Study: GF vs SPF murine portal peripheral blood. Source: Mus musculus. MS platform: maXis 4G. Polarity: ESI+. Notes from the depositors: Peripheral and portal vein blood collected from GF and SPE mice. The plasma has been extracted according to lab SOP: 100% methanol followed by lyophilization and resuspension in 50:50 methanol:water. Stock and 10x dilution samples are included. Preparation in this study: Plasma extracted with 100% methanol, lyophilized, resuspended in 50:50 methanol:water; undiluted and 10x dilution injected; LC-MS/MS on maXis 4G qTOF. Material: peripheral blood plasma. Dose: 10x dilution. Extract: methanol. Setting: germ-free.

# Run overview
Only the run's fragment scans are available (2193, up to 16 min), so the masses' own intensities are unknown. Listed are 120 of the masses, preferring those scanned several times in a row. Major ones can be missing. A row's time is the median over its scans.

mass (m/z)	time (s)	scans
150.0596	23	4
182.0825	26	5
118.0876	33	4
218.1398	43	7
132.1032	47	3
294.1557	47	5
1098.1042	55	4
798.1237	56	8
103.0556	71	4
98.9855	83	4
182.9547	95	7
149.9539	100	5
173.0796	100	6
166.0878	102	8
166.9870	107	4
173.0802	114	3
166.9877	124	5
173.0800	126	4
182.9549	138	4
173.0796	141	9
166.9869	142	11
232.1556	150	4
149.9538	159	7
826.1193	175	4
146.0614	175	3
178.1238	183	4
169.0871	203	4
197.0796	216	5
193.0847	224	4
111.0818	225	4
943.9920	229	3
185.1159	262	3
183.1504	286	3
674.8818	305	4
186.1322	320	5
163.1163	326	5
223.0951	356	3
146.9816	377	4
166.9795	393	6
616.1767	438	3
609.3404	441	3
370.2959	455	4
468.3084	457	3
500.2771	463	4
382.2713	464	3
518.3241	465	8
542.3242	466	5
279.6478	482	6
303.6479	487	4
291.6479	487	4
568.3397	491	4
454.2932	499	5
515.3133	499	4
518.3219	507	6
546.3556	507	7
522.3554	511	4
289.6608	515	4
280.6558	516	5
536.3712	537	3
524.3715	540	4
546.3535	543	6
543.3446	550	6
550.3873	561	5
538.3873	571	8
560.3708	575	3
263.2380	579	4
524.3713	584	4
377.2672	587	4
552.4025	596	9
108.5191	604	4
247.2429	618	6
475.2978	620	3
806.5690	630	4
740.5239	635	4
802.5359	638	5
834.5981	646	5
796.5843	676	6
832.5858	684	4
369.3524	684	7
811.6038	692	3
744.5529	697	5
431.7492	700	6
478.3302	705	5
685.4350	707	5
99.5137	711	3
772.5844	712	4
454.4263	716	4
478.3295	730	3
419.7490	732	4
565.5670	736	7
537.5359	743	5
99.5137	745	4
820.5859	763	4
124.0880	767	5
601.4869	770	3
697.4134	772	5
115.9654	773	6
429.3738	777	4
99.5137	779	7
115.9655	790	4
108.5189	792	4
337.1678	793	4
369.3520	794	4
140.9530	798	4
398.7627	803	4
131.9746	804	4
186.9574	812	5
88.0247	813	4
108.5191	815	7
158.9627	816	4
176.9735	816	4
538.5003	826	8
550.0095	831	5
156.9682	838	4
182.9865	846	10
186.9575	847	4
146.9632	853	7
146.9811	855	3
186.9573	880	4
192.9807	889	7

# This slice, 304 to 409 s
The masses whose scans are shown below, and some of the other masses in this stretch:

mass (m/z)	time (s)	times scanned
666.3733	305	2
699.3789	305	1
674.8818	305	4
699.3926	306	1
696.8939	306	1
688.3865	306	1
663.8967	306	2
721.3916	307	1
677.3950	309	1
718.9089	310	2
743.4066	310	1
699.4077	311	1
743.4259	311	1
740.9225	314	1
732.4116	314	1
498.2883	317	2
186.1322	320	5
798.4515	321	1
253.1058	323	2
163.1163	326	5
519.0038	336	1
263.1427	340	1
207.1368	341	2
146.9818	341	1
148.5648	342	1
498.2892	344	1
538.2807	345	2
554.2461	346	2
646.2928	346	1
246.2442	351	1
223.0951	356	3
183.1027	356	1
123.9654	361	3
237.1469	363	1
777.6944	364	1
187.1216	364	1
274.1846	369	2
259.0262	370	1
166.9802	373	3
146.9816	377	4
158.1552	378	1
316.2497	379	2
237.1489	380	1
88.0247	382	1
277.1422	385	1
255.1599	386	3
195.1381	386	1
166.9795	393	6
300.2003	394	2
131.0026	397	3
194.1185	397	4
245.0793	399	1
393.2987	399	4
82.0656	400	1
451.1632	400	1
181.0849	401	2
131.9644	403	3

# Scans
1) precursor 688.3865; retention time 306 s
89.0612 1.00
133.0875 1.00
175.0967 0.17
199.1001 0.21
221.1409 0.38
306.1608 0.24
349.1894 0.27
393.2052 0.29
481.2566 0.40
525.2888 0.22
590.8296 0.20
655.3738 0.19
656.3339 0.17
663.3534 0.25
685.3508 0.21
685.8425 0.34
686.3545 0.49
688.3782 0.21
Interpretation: Unknown.

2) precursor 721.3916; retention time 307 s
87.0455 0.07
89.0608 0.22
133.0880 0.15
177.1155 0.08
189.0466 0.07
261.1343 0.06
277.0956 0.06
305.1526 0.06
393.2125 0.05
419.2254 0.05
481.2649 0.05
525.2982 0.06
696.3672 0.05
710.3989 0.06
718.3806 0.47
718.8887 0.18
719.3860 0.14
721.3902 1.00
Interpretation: Unassigned.

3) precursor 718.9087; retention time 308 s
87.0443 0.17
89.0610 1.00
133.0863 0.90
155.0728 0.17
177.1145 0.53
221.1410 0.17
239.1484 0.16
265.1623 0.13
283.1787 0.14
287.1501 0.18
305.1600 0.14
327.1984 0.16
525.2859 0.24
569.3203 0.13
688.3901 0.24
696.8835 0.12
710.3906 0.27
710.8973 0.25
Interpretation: No annotation.

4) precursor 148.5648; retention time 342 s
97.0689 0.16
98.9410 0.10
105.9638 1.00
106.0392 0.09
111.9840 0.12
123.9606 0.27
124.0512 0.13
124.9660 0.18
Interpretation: Reads as inorganic or metal-containing ion. Estimated probability 0.65.

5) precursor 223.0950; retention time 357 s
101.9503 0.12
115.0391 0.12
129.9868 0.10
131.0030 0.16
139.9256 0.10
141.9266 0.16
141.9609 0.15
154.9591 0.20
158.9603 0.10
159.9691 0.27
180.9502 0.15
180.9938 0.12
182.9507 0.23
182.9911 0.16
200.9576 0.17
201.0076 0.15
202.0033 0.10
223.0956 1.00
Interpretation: No annotation.

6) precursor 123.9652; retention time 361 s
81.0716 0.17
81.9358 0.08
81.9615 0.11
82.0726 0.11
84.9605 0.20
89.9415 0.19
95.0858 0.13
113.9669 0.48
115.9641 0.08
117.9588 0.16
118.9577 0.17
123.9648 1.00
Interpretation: Reads as inorganic or metal-containing ion. Estimated probability 0.65.

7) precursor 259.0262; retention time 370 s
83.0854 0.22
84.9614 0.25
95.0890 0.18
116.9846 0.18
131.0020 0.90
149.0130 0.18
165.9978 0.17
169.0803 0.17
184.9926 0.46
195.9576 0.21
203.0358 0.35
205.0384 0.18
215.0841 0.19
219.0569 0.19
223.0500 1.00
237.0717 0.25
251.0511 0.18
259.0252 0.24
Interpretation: Precursor loses HCl to 223.0500.

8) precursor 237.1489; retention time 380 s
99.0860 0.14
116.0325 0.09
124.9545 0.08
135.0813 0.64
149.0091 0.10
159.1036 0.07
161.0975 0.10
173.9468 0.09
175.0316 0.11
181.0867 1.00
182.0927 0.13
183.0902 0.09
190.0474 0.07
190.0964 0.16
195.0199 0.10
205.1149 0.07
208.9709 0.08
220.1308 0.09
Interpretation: The ion is C14H21O3+. Estimated probability 0.97.
Fragment ions: 181.0867 C10H13O3+ (C4H8 lost); 161.0975 C11H13O+ (C3H8O2 lost); 159.1036 C8H15O3+ (C6H6 lost); 135.0813 C9H11O+ (C5H10O2 lost)

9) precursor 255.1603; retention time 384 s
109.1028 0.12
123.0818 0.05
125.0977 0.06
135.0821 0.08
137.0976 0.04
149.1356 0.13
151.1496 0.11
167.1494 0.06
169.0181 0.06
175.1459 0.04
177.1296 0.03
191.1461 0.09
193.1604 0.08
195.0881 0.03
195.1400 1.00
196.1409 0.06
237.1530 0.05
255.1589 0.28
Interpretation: Ion C14H23O4+, likely [M+H]+ of C14H22O4; structure open. Estimated probability 0.87.
Fragment ions: 255.1589 C14H23O4+ precursor; 195.1400 C12H19O2+ (C2H4O2 lost); 193.1604 C13H21O+ (CH2O3 lost); 151.1496 C11H19+ (C3H4O4 lost); 135.0821 C9H11O+ (C5H12O3 lost); 125.0977 C8H13O+ (C6H10O3 lost); 123.0818 C8H11O+ (C6H12O3 lost); 109.1028 C8H13+ (C6H10O4 lost)

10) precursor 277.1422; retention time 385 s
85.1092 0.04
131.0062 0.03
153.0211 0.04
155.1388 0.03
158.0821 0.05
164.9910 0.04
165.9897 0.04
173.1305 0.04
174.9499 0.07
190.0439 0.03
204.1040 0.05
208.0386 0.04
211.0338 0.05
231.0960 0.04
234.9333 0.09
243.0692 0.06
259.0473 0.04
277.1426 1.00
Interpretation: Comes out with scan 9, and together they fit one molecule, C14H22O4, as [M+H]+ there and [M+Na]+ here. That would make the ion C14H22NaO4+.

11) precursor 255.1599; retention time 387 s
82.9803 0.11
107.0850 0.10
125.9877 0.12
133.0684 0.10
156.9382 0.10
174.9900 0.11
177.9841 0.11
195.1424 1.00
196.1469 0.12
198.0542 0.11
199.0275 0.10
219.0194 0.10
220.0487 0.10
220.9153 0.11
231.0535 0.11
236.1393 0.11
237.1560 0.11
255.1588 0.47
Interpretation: The ion is C14H23O4+. This scan alone may not settle the call. Much of the strong signal is not assigned to this ion.

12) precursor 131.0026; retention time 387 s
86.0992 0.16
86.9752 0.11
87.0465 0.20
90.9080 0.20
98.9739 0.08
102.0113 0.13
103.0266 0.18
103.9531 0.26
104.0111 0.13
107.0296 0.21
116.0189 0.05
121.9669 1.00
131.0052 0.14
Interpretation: Reads as inorganic or metal-containing ion. Estimated probability 0.80.

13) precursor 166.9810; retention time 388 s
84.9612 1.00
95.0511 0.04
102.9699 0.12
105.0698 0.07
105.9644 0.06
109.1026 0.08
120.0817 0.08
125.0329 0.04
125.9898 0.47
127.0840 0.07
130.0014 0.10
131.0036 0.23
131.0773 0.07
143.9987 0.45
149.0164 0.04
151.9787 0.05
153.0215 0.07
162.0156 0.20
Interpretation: Reads as iron adduct ion (FeC6H7O2+). Estimated probability 0.90.

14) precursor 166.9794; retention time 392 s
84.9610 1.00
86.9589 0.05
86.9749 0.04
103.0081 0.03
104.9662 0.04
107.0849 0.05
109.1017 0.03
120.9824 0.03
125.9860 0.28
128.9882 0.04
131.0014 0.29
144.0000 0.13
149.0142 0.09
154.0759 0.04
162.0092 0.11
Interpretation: Reads as iron adduct ion (FeC6H7O2+). Estimated probability 0.90.

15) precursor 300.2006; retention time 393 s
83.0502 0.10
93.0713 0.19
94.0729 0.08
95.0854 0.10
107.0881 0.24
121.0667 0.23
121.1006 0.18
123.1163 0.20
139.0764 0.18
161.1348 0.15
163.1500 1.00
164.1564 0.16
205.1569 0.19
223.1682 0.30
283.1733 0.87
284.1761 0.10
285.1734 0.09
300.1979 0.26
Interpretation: Ion formula probably C16H30NO2S+. This scan alone may not settle the call. Estimated probability 0.90.
Fragment ions: 283.1733 C16H27O2S+ (NH3 lost); 163.1500 C12H19+ (C4H11NO2S lost); 139.0764 C8H11O2+ (C8H19NS lost); 121.0667 C8H9O+; 95.0854 C7H11+; 93.0713 C7H9+; 83.0502 C5H7O+

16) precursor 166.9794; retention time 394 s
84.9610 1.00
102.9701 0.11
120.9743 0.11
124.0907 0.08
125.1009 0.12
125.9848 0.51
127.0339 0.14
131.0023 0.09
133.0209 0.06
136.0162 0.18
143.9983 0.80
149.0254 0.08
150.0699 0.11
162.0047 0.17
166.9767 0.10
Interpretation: Reads as iron adduct ion (FeC6H7O2+). Estimated probability 0.90.

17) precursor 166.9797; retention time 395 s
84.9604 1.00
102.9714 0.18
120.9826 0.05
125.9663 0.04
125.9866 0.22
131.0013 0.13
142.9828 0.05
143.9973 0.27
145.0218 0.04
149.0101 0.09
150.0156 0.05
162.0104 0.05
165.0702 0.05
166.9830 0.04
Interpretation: Reads as iron adduct ion (FeC6H7O2+). Estimated probability 0.90.

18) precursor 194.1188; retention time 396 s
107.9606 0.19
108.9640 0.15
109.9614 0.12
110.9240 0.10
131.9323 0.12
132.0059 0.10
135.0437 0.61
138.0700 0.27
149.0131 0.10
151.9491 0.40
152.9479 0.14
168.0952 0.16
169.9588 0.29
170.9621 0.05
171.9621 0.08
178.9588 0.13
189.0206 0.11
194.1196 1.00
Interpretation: Ion formula probably C11H16NO2+. This scan alone may not settle the call. Much of the strong signal is not assigned to this ion.

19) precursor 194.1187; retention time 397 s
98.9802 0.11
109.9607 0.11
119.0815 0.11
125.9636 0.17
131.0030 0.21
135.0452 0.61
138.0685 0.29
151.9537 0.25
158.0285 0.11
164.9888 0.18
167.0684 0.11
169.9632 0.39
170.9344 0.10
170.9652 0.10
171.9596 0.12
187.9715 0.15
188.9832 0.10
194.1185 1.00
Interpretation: Ion formula probably C11H16NO2+. This scan alone may not settle the call. Much of the strong signal is not assigned to this ion.

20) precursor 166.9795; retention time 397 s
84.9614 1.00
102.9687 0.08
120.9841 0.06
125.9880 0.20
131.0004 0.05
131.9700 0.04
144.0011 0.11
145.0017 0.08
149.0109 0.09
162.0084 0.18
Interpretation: Reads as iron adduct ion (FeC6H7O2+). Estimated probability 0.90.

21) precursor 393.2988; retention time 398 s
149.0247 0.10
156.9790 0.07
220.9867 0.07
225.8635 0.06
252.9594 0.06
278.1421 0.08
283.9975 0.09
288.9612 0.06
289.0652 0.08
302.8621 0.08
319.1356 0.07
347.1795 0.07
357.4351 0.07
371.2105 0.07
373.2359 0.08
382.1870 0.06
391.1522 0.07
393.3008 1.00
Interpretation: Ion formula probably C22H42NaO4+. This ion alone may not settle the call.

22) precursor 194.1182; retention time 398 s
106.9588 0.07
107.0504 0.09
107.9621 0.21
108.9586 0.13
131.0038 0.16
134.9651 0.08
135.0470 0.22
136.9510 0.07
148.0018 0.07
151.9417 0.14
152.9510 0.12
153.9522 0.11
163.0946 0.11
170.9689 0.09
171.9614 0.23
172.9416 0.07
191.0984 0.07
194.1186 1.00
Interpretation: Ion formula probably C11H16NO2+. This scan alone may not settle the call. Much of the strong signal is not assigned to this ion.

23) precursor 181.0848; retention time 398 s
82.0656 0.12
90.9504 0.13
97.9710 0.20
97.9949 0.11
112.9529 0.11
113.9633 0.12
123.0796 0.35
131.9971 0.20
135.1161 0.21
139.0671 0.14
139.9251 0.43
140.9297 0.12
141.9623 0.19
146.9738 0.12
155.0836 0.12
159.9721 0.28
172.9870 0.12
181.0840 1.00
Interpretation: No confident match or formula.

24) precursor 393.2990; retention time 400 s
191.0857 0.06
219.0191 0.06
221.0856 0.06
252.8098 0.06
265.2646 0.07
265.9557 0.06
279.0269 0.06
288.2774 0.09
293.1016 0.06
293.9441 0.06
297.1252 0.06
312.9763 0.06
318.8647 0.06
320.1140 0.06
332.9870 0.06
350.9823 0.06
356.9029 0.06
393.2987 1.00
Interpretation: Ion formula probably C22H42NaO4+. This ion alone may not settle the call.

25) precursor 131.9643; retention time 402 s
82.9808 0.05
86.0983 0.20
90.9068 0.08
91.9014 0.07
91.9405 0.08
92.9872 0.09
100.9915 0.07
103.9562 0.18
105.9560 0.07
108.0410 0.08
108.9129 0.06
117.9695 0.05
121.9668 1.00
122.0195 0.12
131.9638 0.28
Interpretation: Reads as inorganic or metal-containing ion. Estimated probability 0.80.

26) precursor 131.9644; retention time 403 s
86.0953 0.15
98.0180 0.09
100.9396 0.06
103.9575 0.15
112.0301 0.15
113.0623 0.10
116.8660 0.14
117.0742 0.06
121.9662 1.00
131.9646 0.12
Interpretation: Reads as inorganic or metal-containing ion. This scan alone may not settle the call. Estimated probability 0.78.

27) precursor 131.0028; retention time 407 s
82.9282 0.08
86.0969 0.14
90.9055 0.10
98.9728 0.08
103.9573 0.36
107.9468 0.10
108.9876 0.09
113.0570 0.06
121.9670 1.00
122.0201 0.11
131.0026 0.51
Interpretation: Reads as inorganic or metal-containing ion. Estimated probability 0.80.

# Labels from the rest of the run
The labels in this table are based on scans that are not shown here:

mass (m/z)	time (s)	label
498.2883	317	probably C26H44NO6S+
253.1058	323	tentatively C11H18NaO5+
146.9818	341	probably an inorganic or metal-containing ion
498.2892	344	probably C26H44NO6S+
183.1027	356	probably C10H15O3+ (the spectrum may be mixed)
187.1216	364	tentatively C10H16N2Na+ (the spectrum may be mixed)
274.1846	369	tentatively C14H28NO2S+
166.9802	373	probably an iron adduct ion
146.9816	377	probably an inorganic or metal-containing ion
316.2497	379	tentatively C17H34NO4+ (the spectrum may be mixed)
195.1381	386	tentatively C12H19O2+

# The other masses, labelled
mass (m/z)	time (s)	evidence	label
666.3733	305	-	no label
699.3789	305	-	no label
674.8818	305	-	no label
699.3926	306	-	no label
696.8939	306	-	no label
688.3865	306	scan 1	no label
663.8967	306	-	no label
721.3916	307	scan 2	no label
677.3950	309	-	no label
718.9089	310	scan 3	no label
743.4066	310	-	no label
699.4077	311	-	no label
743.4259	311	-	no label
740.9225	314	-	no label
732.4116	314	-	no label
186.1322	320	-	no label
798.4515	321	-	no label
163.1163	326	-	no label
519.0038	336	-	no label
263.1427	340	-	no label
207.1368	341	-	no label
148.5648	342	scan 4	probably an inorganic or metal-containing ion
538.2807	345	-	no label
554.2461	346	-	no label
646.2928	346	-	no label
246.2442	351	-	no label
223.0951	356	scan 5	no label
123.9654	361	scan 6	probably an inorganic or metal-containing ion
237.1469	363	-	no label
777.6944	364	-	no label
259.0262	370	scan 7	no label
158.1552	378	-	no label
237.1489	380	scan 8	C14H21O3+
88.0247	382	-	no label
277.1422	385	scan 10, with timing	probably [M+Na]+ of the molecule that gives 255.1599 (C14H22O4)
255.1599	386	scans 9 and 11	probably C14H22O4 [M+H]+
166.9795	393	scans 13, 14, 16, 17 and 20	probably an iron adduct ion
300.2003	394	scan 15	tentatively C16H30NO2S+
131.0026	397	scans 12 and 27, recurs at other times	probably an inorganic or metal-containing ion (perhaps background, or a peak's tail)
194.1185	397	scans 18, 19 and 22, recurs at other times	tentatively C11H16NO2+ (the spectrum may be mixed) (perhaps background, or a peak's tail)
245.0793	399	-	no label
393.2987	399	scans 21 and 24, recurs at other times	tentatively C22H42NaO4+ (perhaps background, or a peak's tail)
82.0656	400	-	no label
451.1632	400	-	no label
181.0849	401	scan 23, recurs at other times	no label (perhaps background, or a peak's tail)
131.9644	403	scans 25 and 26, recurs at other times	probably an inorganic or metal-containing ion (perhaps background, or a peak's tail)

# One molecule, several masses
- At 386 s, 2 masses probably come from one molecule, C14H22O4: 255.1599 [M+H]+ and 277.1422 [M+Na]+.